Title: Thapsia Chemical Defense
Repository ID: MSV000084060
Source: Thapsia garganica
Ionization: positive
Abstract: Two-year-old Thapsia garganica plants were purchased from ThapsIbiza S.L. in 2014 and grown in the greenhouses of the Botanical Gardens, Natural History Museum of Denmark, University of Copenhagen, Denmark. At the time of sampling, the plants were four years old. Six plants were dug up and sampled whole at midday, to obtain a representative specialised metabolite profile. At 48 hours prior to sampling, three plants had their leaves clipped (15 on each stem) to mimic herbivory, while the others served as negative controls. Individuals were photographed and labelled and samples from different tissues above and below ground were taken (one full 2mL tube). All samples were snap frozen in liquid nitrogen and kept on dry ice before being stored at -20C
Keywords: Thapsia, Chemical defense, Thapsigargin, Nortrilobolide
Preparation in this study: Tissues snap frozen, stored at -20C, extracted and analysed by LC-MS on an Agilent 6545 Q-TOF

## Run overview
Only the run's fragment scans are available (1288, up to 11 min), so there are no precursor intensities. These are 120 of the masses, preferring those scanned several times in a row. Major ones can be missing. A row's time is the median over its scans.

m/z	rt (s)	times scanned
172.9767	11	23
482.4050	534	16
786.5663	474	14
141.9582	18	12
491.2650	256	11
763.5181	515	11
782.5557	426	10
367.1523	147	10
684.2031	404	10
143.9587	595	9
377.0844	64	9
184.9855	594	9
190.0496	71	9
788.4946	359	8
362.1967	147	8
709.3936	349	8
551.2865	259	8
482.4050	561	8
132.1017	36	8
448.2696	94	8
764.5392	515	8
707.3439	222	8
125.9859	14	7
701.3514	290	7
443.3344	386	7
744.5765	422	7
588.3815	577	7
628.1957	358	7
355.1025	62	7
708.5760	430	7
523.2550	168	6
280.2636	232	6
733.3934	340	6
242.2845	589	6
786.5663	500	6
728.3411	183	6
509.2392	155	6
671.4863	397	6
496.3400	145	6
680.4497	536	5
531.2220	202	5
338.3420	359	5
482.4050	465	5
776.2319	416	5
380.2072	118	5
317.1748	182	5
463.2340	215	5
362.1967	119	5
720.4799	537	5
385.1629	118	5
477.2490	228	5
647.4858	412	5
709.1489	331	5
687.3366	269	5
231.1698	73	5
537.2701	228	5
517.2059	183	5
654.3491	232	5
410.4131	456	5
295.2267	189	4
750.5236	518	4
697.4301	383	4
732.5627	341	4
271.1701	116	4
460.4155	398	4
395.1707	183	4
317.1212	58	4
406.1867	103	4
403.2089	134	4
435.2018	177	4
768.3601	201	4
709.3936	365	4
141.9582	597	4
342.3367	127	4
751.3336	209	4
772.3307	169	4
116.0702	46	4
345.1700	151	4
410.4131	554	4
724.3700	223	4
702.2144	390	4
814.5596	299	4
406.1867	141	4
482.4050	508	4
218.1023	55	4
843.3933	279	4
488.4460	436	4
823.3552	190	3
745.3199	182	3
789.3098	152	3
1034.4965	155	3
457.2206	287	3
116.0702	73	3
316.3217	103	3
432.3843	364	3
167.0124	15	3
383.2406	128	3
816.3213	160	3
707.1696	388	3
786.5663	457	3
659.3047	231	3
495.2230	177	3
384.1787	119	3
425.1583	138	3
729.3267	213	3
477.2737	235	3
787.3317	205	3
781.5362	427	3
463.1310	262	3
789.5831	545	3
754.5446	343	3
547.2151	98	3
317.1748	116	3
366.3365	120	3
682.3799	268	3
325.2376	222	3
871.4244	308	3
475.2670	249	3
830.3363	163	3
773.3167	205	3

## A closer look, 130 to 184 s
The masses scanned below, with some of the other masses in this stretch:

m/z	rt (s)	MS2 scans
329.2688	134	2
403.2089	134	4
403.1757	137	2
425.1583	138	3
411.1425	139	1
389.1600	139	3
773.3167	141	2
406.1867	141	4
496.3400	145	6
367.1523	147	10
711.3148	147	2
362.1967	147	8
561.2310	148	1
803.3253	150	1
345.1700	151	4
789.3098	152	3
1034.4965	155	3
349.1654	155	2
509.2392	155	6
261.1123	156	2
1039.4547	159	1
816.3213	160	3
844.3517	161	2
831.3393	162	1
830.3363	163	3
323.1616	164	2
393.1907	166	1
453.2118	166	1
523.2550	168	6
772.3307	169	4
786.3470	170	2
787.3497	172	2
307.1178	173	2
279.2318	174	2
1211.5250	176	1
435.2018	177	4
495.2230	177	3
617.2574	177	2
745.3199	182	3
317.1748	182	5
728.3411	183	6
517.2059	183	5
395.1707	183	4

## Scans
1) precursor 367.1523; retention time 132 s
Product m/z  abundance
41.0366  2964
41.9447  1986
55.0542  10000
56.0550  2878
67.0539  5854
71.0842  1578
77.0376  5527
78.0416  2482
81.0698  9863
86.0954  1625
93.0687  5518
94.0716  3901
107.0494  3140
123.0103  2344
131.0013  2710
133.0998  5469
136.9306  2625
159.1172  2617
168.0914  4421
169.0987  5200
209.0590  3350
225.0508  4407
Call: Fragments with one fitting formula: 159.1172 C12H15+, 133.0998 C10H13+, 107.0494 C7H7O+, 93.0687 C7H9+, 86.0954 C5H12N+, 81.0698 C6H9+, 77.0376 C6H5+, 71.0842 C5H11+, 67.0539 C5H7+, 55.0542 C4H7+. Commonly read as 86.0954 (leucine or isoleucine immonium), though other structures fit. No confident formula. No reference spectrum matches.

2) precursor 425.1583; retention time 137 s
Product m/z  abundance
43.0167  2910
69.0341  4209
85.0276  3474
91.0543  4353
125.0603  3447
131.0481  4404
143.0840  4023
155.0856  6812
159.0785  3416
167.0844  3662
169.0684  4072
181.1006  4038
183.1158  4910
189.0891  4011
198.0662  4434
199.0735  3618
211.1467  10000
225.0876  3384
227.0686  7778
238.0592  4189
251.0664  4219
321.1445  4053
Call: Ion C22H26NaO7+, likely [M+Na]+ of C22H26O7; structure open. This ion alone may not settle the call.
Peak formulas, by exact mass: 43.0167 C2H3O+; 69.0341 C4H5O+; 85.0276 C4H5O2+; 91.0543 C7H7+; 131.0481 C9H7O+; 143.0840 C11H11+; 155.0856 C12H11+; 167.0844 C13H11+; 181.1006 C14H13+; 183.1158 C14H15+; 189.0891 C12H13O2+; 198.0662 C13H10O2+•; 199.0735 C13H11O2+; 211.1467 C16H19+; 225.0876 C13H14NaO2+; 227.0686 C14H11O3+; 238.0592 C13H11NaO3+•; 251.0664 C14H12NaO3+; 321.1445 C19H22NaO3+

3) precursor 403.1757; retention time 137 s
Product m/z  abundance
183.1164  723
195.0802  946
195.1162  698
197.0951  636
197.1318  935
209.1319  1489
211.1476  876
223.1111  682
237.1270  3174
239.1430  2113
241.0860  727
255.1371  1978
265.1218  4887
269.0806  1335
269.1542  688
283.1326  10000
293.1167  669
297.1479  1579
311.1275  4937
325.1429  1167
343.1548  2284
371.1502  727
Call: Comes out with scan 2, and the two masses fit one molecule, C22H26O7, as [M+Na]+ there and [M+H]+ here. Without that clue: Probably not a sample metabolite as such: calcium adduct ion, CaC15H36O7Cl+.

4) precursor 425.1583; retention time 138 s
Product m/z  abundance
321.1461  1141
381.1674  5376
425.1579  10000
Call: Best ion formula, uncertain: C22H26NaO7+. This scan alone may not settle the call.
Peak formulas, by exact mass: 381.1674 C21H26NaO5+ loss of CO2; 425.1579 precursor

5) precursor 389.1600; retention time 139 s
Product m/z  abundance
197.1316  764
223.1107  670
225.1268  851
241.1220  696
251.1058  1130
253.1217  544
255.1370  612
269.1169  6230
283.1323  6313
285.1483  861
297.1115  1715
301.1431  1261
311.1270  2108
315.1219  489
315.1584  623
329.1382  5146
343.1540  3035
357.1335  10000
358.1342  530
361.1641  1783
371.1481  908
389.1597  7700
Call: Probably not a sample metabolite as such: calcium adduct ion, CaC18H27N3O4+.

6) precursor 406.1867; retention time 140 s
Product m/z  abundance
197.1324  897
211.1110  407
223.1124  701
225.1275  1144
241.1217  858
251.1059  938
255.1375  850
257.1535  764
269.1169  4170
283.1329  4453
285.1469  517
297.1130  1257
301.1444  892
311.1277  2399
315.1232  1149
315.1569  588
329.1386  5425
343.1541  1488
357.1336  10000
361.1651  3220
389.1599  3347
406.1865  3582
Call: Best ion formula, uncertain: C21H28NO7+.
Candidates for C21H24O7 [M+NH4]+, with the chance of each: Basiliolide B, C=CC1(C)CCC2C(C)(C(=O)OC)C3C=C4C=C(OC)OC(=O)C1C42OC3=O (29%); COC(=O)C1C2C3(CCC(OC(C)=O)C2(C)C(=O)O3)C2=CCC3CC21CC3=O (13%); not listed (58%)
Peak formulas, by exact mass: 197.1324 C15H17+; 211.1110 C15H15O+; 225.1275 C16H17O+; 241.1217 C16H17O2+; 255.1375 C17H19O2+; 257.1535 C17H21O2+; 269.1169 C17H17O3+; 283.1329 C18H19O3+; 285.1469 C18H21O3+; 311.1277 C19H19O4+; 315.1569 C19H23O4+ loss of C2H5NO3; 329.1386 C19H21O5+ loss of C2H7NO2; 343.1541 C20H23O5+ loss of CH5NO2; 357.1336 C20H21O6+; 361.1651 C20H25O6+ loss of CH3NO; 389.1599 C21H25O7+ loss of NH3; 406.1865 precursor

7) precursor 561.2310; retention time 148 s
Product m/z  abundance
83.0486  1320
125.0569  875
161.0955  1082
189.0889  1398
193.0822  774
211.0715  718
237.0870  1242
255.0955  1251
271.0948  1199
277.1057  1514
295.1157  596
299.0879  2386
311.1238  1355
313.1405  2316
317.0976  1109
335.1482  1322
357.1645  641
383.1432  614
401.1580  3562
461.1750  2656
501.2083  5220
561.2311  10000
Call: Ion C27H38NaO11+, likely [M+Na]+ of C27H38O11; structure open.
Candidates for C27H38O11 [M+Na]+, with the chance of each: CC=C(C)C(=O)OC1C(C)=C2C(C1OC(=O)CC(C)C)C(C)(OC(C)=O)CC(O)C1(O)C2OC(=O)C1(C)O (18%); not listed (82%)
Peak formulas, by exact mass: 83.0486 C5H7O+; 125.0569 C5H10NaO2+; 161.0955 C11H13O+; 193.0822 C9H14NaO3+; 211.0715 C12H12NaO2+; 237.0870 C14H14NaO2+; 271.0948 C16H15O4+; 277.1057 C15H17O5+; 299.0879 C15H16NaO5+; 311.1238 C17H20NaO4+; 317.0976 C15H18NaO6+; 335.1482 C18H23O6+; 357.1645 C19H26NaO5+; 383.1432 C20H24NaO6+; 401.1580 C22H25O7+; 461.1750 C22H30NaO9+; 501.2083 C25H34NaO9+ loss of C2H4O2; 561.2311 precursor

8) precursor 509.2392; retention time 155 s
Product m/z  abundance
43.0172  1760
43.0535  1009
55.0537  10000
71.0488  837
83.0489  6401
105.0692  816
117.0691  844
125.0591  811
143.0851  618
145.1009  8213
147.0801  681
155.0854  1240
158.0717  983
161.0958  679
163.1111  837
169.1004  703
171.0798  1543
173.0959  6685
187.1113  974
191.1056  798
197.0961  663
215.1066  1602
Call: Tentatively Nortrilobolide, CC=C(C)C(=O)OC1CC2C(=C1C)C1OC(=O)C(C)(O)C1(O)C(OC(=O)CCC)CC2(C)OC(C)=O (C26H36O10, [M+H]+).
Candidates for C26H36O10 [M+H]+, with the chance of each: Nortrilobolide, CC=C(C)C(=O)OC1CC2C(=C1C)C1OC(=O)C(C)(O)C1(O)C(OC(=O)CCC)CC2(C)OC(C)=O (61%); not listed (39%)
Peak formulas, by exact mass: 43.0172 C2H3O+; 43.0535 C3H7+; 55.0537 C4H7+; 71.0488 C4H7O+; 83.0489 C5H7O+; 105.0692 C8H9+; 117.0691 C9H9+; 125.0591 C7H9O2+; 143.0851 C11H11+; 145.1009 C11H13+; 147.0801 C10H11O+; 155.0854 C12H11+; 161.0958 C11H13O+; 163.1111 C11H15O+; 169.1004 C13H13+; 171.0798 C12H11O+; 173.0959 C12H13O+; 187.1113 C13H15O+; 191.1056 C12H15O2+; 197.0961 C14H13O+; 215.1066 C14H15O2+

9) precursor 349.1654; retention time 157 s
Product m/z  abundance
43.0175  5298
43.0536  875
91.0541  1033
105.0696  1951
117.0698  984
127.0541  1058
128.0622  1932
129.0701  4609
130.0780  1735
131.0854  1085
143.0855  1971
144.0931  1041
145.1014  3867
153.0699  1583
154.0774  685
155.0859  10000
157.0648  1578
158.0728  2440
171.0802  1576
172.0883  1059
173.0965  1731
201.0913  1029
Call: Best ion formula, uncertain: C19H25O6+. This scan alone may not settle the call.
Peak formulas, by exact mass: 43.0175 C2H3O+; 43.0536 C3H7+; 91.0541 C7H7+; 105.0696 C8H9+; 117.0698 C9H9+; 127.0541 C10H7+; 128.0622 C10H8+•; 129.0701 C10H9+; 130.0780 C10H10+•; 131.0854 C10H11+; 143.0855 C11H11+; 144.0931 C11H12+•; 145.1014 C11H13+; 153.0699 C12H9+; 157.0648 C11H9O+; 158.0728 C11H10O+•; 171.0802 C12H11O+; 172.0883 C12H12O+•; 201.0913 C13H13O2+

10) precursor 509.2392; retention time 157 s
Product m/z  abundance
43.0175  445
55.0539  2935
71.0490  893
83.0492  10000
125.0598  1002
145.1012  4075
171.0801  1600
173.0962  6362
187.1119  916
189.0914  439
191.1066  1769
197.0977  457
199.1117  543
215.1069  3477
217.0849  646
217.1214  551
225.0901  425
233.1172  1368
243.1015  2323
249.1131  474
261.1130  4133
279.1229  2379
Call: Tentatively Nortrilobolide, CC=C(C)C(=O)OC1CC2C(=C1C)C1OC(=O)C(C)(O)C1(O)C(OC(=O)CCC)CC2(C)OC(C)=O (C26H36O10, [M+H]+).
Candidates for C26H36O10 [M+H]+, with the chance of each: Nortrilobolide, CC=C(C)C(=O)OC1CC2C(=C1C)C1OC(=O)C(C)(O)C1(O)C(OC(=O)CCC)CC2(C)OC(C)=O (55%); not listed (45%)
Peak formulas, by exact mass: 43.0175 C2H3O+; 55.0539 C4H7+; 71.0490 C4H7O+; 83.0492 C5H7O+; 125.0598 C7H9O2+; 145.1012 C11H13+; 171.0801 C12H11O+; 173.0962 C12H13O+; 187.1119 C13H15O+; 189.0914 C12H13O2+; 191.1066 C12H15O2+; 199.1117 C14H15O+; 215.1069 C14H15O2+; 217.0849 C13H13O3+; 217.1214 C14H17O2+; 225.0901 C15H13O2+; 233.1172 C14H17O3+; 243.1015 C15H15O3+; 279.1229 C15H19O5+

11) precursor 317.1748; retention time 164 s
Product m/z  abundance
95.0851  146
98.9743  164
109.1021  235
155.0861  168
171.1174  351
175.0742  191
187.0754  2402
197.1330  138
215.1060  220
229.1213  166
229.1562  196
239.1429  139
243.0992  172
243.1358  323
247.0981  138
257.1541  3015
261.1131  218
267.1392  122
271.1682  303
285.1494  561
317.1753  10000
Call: Ion C19H25O4+, likely [M+H]+ of C19H24O4; structure open.
Candidates for C19H24O4 [M+H]+, with the chance of each: COC(=O)C1(C)CCCC2(C)c3cc(OC)ccc3C(=O)CC12 (20%); COC(=O)C1(C)CCCC2(C)c3ccc(OC)cc3C(=O)CC12 (12%); COC(=O)C1(C)CCCC2(C)c3ccc(O)c(C)c3C(=O)CC12 (10%); COC(=O)C1(C)CCCC2(C)c3cc(O)c(OC)cc3C=CC12 (7%); COC(=O)C1(C)CCCC2(C)c3cc(OC)c(O)cc3C=CC12 (7%); not listed (44%)
Peak formulas, by exact mass: 95.0851 C7H11+; 175.0742 C11H11O2+; 187.0754 C12H11O2+; 215.1060 C14H15O2+; 229.1213 C15H17O2+ loss of C4H8O2; 229.1562 C16H21O+ loss of C3H4O3; 239.1429 C17H19O+ loss of C2H6O3; 243.0992 C15H15O3+ loss of C4H10O; 243.1358 C16H19O2+ loss of C3H6O2; 257.1541 C17H21O2+ loss of C2H4O2; 271.1682 C18H23O2+ loss of CH2O2; 317.1753 precursor

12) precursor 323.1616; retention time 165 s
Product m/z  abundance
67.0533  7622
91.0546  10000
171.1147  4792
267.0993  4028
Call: Best ion formula, uncertain: C19H24NaO3+. This scan alone may not settle the call.
Candidates for C19H24O3 [M+Na]+, with the chance of each: Testolactone, CC12CCC3C(CCC4=CC(=O)C=CC43C)C1CCC(=O)O2 (31%); adrenosterone, CC12CC(=O)C3C(CCC4=CC(=O)CCC43C)C1CCC2=O (11%); Prallethrin, C#CCC1=C(C)C(OC(=O)C2C(C=C(C)C)C2(C)C)CC1=O (5%); not listed (53%)
Peak formulas, by exact mass: 67.0533 C5H7+; 91.0546 C7H7+; 267.0993 C15H16NaO3+ loss of C4H8

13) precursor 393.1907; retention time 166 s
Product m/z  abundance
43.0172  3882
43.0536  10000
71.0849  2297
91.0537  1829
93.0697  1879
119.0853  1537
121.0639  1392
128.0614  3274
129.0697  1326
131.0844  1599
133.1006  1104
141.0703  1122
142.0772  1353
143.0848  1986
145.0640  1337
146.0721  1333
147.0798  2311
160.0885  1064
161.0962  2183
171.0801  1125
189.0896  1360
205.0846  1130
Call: Ion C21H29O7+, likely [M+H]+ of C21H28O7; structure open.
Peak formulas, by exact mass: 43.0172 C2H3O+; 43.0536 C3H7+; 71.0849 C5H11+; 91.0537 C7H7+; 93.0697 C7H9+; 119.0853 C9H11+; 121.0639 C8H9O+; 128.0614 C10H8+•; 129.0697 C10H9+; 131.0844 C10H11+; 133.1006 C10H13+; 141.0703 C11H9+; 142.0772 C11H10+•; 143.0848 C11H11+; 145.0640 C10H9O+; 146.0721 C10H10O+•; 147.0798 C10H11O+; 160.0885 C11H12O+•; 161.0962 C11H13O+; 171.0801 C12H11O+; 189.0896 C12H13O2+; 205.0846 C12H13O3+

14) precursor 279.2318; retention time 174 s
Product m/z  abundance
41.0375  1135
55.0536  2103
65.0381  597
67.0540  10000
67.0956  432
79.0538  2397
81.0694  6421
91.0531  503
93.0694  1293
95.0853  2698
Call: [M+H]+ of FA 18:3, C18H30O2; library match, given at the level the spectrum supports. Class: fatty acid.
Peak formulas, by exact mass: 55.0536 C4H7+; 65.0381 C5H5+; 67.0540 C5H7+; 79.0538 C6H7+; 81.0694 C6H9+; 93.0694 C7H9+; 95.0853 C7H11+

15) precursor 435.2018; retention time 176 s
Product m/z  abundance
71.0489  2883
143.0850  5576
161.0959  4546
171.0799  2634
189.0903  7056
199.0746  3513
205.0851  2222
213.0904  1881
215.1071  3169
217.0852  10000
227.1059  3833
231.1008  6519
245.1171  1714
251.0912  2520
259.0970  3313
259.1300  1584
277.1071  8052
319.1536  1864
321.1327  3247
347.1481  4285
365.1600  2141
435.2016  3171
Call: Probably not a sample metabolite as such: calcium adduct ion, CaC17H35N2O8+.

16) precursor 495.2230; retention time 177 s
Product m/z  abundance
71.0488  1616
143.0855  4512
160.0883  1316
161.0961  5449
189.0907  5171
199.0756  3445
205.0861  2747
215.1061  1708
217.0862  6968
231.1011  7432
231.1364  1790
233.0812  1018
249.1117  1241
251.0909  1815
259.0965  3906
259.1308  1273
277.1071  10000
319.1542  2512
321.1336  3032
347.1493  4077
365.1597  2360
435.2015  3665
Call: Ion C25H35O10+, likely [M+H]+ of C25H34O10; structure open. This ion alone may not settle the call.
Peak formulas, by exact mass: 71.0488 C4H7O+; 143.0855 C11H11+; 160.0883 C11H12O+•; 161.0961 C11H13O+; 189.0907 C12H13O2+; 199.0756 C13H11O2+; 205.0861 C12H13O3+; 215.1061 C14H15O2+; 217.0862 C13H13O3+; 231.1011 C14H15O3+; 231.1364 C15H19O2+; 233.0812 C13H13O4+; 249.1117 C14H17O4+; 251.0909 C13H15O5+; 259.0965 C15H15O4+; 259.1308 C16H19O3+; 277.1071 C15H17O5+; 319.1542 C18H23O5+; 321.1336 C17H21O6+; 347.1493 C19H23O6+; 365.1597 C19H25O7+; 435.2015 C23H31O8+ loss of C2H4O2

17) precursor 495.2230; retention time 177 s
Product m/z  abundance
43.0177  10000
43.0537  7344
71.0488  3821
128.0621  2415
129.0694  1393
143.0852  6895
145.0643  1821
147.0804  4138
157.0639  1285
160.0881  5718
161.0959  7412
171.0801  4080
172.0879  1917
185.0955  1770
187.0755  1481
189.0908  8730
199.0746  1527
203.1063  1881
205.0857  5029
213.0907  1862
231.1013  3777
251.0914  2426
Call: Tentatively CC=C(C)C(=O)OC(c1cc(OC)c2c(c1)OCO2)C(C)OC(=O)C(C)(O)C(C)OC(=O)CCC (C25H34O10, [M+H]+). This ion alone may not settle the call.
Peak formulas, by exact mass: 43.0177 C2H3O+; 43.0537 C3H7+; 71.0488 C4H7O+; 128.0621 C10H8+•; 129.0694 C10H9+; 143.0852 C11H11+; 145.0643 C10H9O+; 147.0804 C10H11O+; 157.0639 C11H9O+; 160.0881 C11H12O+•; 161.0959 C11H13O+; 171.0801 C12H11O+; 172.0879 C12H12O+•; 185.0955 C13H13O+; 187.0755 C12H11O2+; 189.0908 C12H13O2+; 199.0746 C13H11O2+; 203.1063 C13H15O2+; 205.0857 C12H13O3+; 213.0907 C14H13O2+; 231.1013 C14H15O3+; 251.0914 C13H15O5+

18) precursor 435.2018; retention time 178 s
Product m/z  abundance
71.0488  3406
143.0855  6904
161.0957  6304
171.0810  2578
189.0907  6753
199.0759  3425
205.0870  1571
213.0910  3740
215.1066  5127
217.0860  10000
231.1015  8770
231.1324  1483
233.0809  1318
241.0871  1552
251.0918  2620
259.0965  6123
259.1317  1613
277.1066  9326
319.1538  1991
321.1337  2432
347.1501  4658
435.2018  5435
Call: Probably not a sample metabolite as such: calcium adduct ion, CaC17H35N2O8+.

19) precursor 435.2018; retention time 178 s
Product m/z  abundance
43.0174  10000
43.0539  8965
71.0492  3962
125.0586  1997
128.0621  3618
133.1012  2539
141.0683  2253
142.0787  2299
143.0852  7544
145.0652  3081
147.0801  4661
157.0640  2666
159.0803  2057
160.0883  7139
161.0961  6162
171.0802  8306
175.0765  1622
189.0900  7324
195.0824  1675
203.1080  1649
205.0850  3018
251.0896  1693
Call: Best ion formula, uncertain: C23H31O8+.
Peak formulas, by exact mass: 43.0174 C2H3O+; 43.0539 C3H7+; 71.0492 C4H7O+; 125.0586 C7H9O2+; 128.0621 C10H8+•; 133.1012 C10H13+; 141.0683 C11H9+; 143.0852 C11H11+; 147.0801 C10H11O+; 157.0640 C11H9O+; 159.0803 C11H11O+; 160.0883 C11H12O+•; 161.0961 C11H13O+; 171.0802 C12H11O+; 189.0900 C12H13O2+; 205.0850 C12H13O3+; 251.0896 C13H15O5+

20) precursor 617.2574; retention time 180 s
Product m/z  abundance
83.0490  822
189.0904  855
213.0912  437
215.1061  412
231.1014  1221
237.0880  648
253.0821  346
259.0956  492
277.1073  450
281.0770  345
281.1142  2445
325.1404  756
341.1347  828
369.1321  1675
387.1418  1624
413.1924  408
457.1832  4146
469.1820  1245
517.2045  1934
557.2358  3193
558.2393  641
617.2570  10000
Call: Likely CC=C(C)C(=O)OC1C(C)=C2C(C1OC(=O)CCC)C(C)(OC(C)=O)CC(OC(=O)CCC)C1(O)C2OC(=O)C1(C)O (C30H42O12, [M+Na]+).
Candidates for C30H42O12 [M+Na]+, with the chance of each: CC=C(C)C(=O)OC1C(C)=C2C(C1OC(=O)CCC)C(C)(OC(C)=O)CC(OC(=O)CCC)C1(O)C2OC(=O)C1(C)O (71%); not listed (29%)
Peak formulas, by exact mass: 83.0490 C5H7O+; 189.0904 C12H13O2+; 213.0912 C14H13O2+; 215.1061 C14H15O2+; 231.1014 C14H15O3+; 237.0880 C14H14NaO2+; 253.0821 C14H14NaO3+; 259.0956 C15H15O4+; 277.1073 C15H17O5+; 281.0770 C15H14NaO4+; 369.1321 C21H21O6+; 469.1820 C24H30NaO8+; 617.2570 precursor

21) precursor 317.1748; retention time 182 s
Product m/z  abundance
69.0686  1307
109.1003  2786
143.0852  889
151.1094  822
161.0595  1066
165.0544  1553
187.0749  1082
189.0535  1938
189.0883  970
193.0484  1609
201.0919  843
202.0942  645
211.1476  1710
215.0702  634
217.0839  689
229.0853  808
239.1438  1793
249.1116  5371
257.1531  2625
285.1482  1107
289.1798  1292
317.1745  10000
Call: Ion C19H25O4+, likely [M+H]+ of C19H24O4; structure open.
Candidates for C19H24O4 [M+H]+, with the chance of each: COC(=O)Cc1cc(O)cc2c1OC(C)(CCC=C(C)C)C=C2 (6%); CCCC1=CC(=O)C2=C(OC(C)(CCC=C(C)C)C=C2O)C1=O (5%); not listed (89%)
Peak formulas, by exact mass: 69.0686 C5H9+; 109.1003 C8H13+; 143.0852 C11H11+; 161.0595 C10H9O2+; 165.0544 C9H9O3+; 187.0749 C12H11O2+; 189.0535 C11H9O3+; 193.0484 C10H9O4+; 211.1476 C16H19+; 215.0702 C13H11O3+; 217.0839 C13H13O3+; 229.0853 C14H13O3+ loss of C5H12O; 249.1116 C14H17O4+ loss of C5H8; 257.1531 C17H21O2+ loss of C2H4O2; 285.1482 C18H21O3+ loss of CH4O; 289.1798 C18H25O3+ loss of CO; 317.1745 precursor

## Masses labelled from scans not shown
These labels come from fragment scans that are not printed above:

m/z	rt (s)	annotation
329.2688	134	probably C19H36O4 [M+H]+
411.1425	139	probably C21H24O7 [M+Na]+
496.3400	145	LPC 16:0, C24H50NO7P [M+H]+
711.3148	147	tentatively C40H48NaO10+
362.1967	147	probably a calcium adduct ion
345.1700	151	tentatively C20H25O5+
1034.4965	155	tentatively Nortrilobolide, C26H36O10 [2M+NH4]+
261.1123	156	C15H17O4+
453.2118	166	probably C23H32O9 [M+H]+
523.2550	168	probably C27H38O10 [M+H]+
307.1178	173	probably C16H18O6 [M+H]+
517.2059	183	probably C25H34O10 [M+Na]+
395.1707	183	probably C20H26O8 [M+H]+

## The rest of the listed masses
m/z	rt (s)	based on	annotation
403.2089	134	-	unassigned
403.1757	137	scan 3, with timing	probably [M+H]+ of the molecule that gives 425.1583 (C22H26O7)
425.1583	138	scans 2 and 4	probably C22H26O7 [M+Na]+
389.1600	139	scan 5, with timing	probably [M+H]+ of the molecule that gives 411.1425 (C21H24O7)
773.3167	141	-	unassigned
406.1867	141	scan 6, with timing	probably [M+NH4]+ of the molecule that gives 411.1425 (C21H24O7)
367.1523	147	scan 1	unassigned
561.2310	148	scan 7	probably C27H38O11 [M+Na]+
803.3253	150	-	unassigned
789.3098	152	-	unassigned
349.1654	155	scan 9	tentatively C19H25O6+
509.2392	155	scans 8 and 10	tentatively Nortrilobolide, C26H36O10 [M+H]+
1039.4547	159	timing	probably [2M+Na]+ of the molecule that gives 509.2392 (tentatively Nortrilobolide)
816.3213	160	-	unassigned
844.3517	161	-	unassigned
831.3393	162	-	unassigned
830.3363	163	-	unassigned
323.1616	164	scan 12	tentatively C19H24NaO3+
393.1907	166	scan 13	probably C21H28O7 [M+H]+
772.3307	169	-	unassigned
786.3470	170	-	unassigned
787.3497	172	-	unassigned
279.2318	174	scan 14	putatively FA 18:3, C18H30O2 [M+H]+
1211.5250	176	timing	probably [2M+Na]+ of the molecule that gives 617.2574 (C30H42O12)
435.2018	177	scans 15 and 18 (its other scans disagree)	probably a calcium adduct ion
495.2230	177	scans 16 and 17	tentatively CC=C(C)C(=O)OC(c1cc(OC)c2c(c1)OCO2)C(C)OC(=O)C(C)(O)C(C)OC(=O)CCC, C25H34O10 [M+H]+
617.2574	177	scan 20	likely CC=C(C)C(=O)OC1C(C)=C2C(C1OC(=O)CCC)C(C)(OC(C)=O)CC(OC(=O)CCC)C1(O)C2OC(=O)C1(C)O, C30H42O12 [M+Na]+
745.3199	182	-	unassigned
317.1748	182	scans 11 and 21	probably C19H24O4 [M+H]+
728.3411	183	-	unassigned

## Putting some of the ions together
- At 138 s, 2 masses probably come from one molecule, C22H26O7: 425.1583 [M+Na]+ and 403.1757 [M+H]+.
- At 139 s, 3 masses probably come from one molecule, C21H24O7: 411.1425 [M+Na]+, 389.1600 [M+H]+ and 406.1867 [M+NH4]+.
- At 155 s, 2 masses probably come from one molecule, tentatively Nortrilobolide (C26H36O10): 509.2392 [M+H]+ and 1039.4547 [2M+Na]+.
- At 177 s, 2 masses probably come from one molecule, likely CC=C(C)C(=O)OC1C(C)=C2C(C1OC(=O)CCC)C(C)(OC(C)=O)CC(OC(=O)CCC)C1(O)C2OC(=O)C1(C)O (C30H42O12): 617.2574 [M+Na]+ and 1211.5250 [2M+Na]+.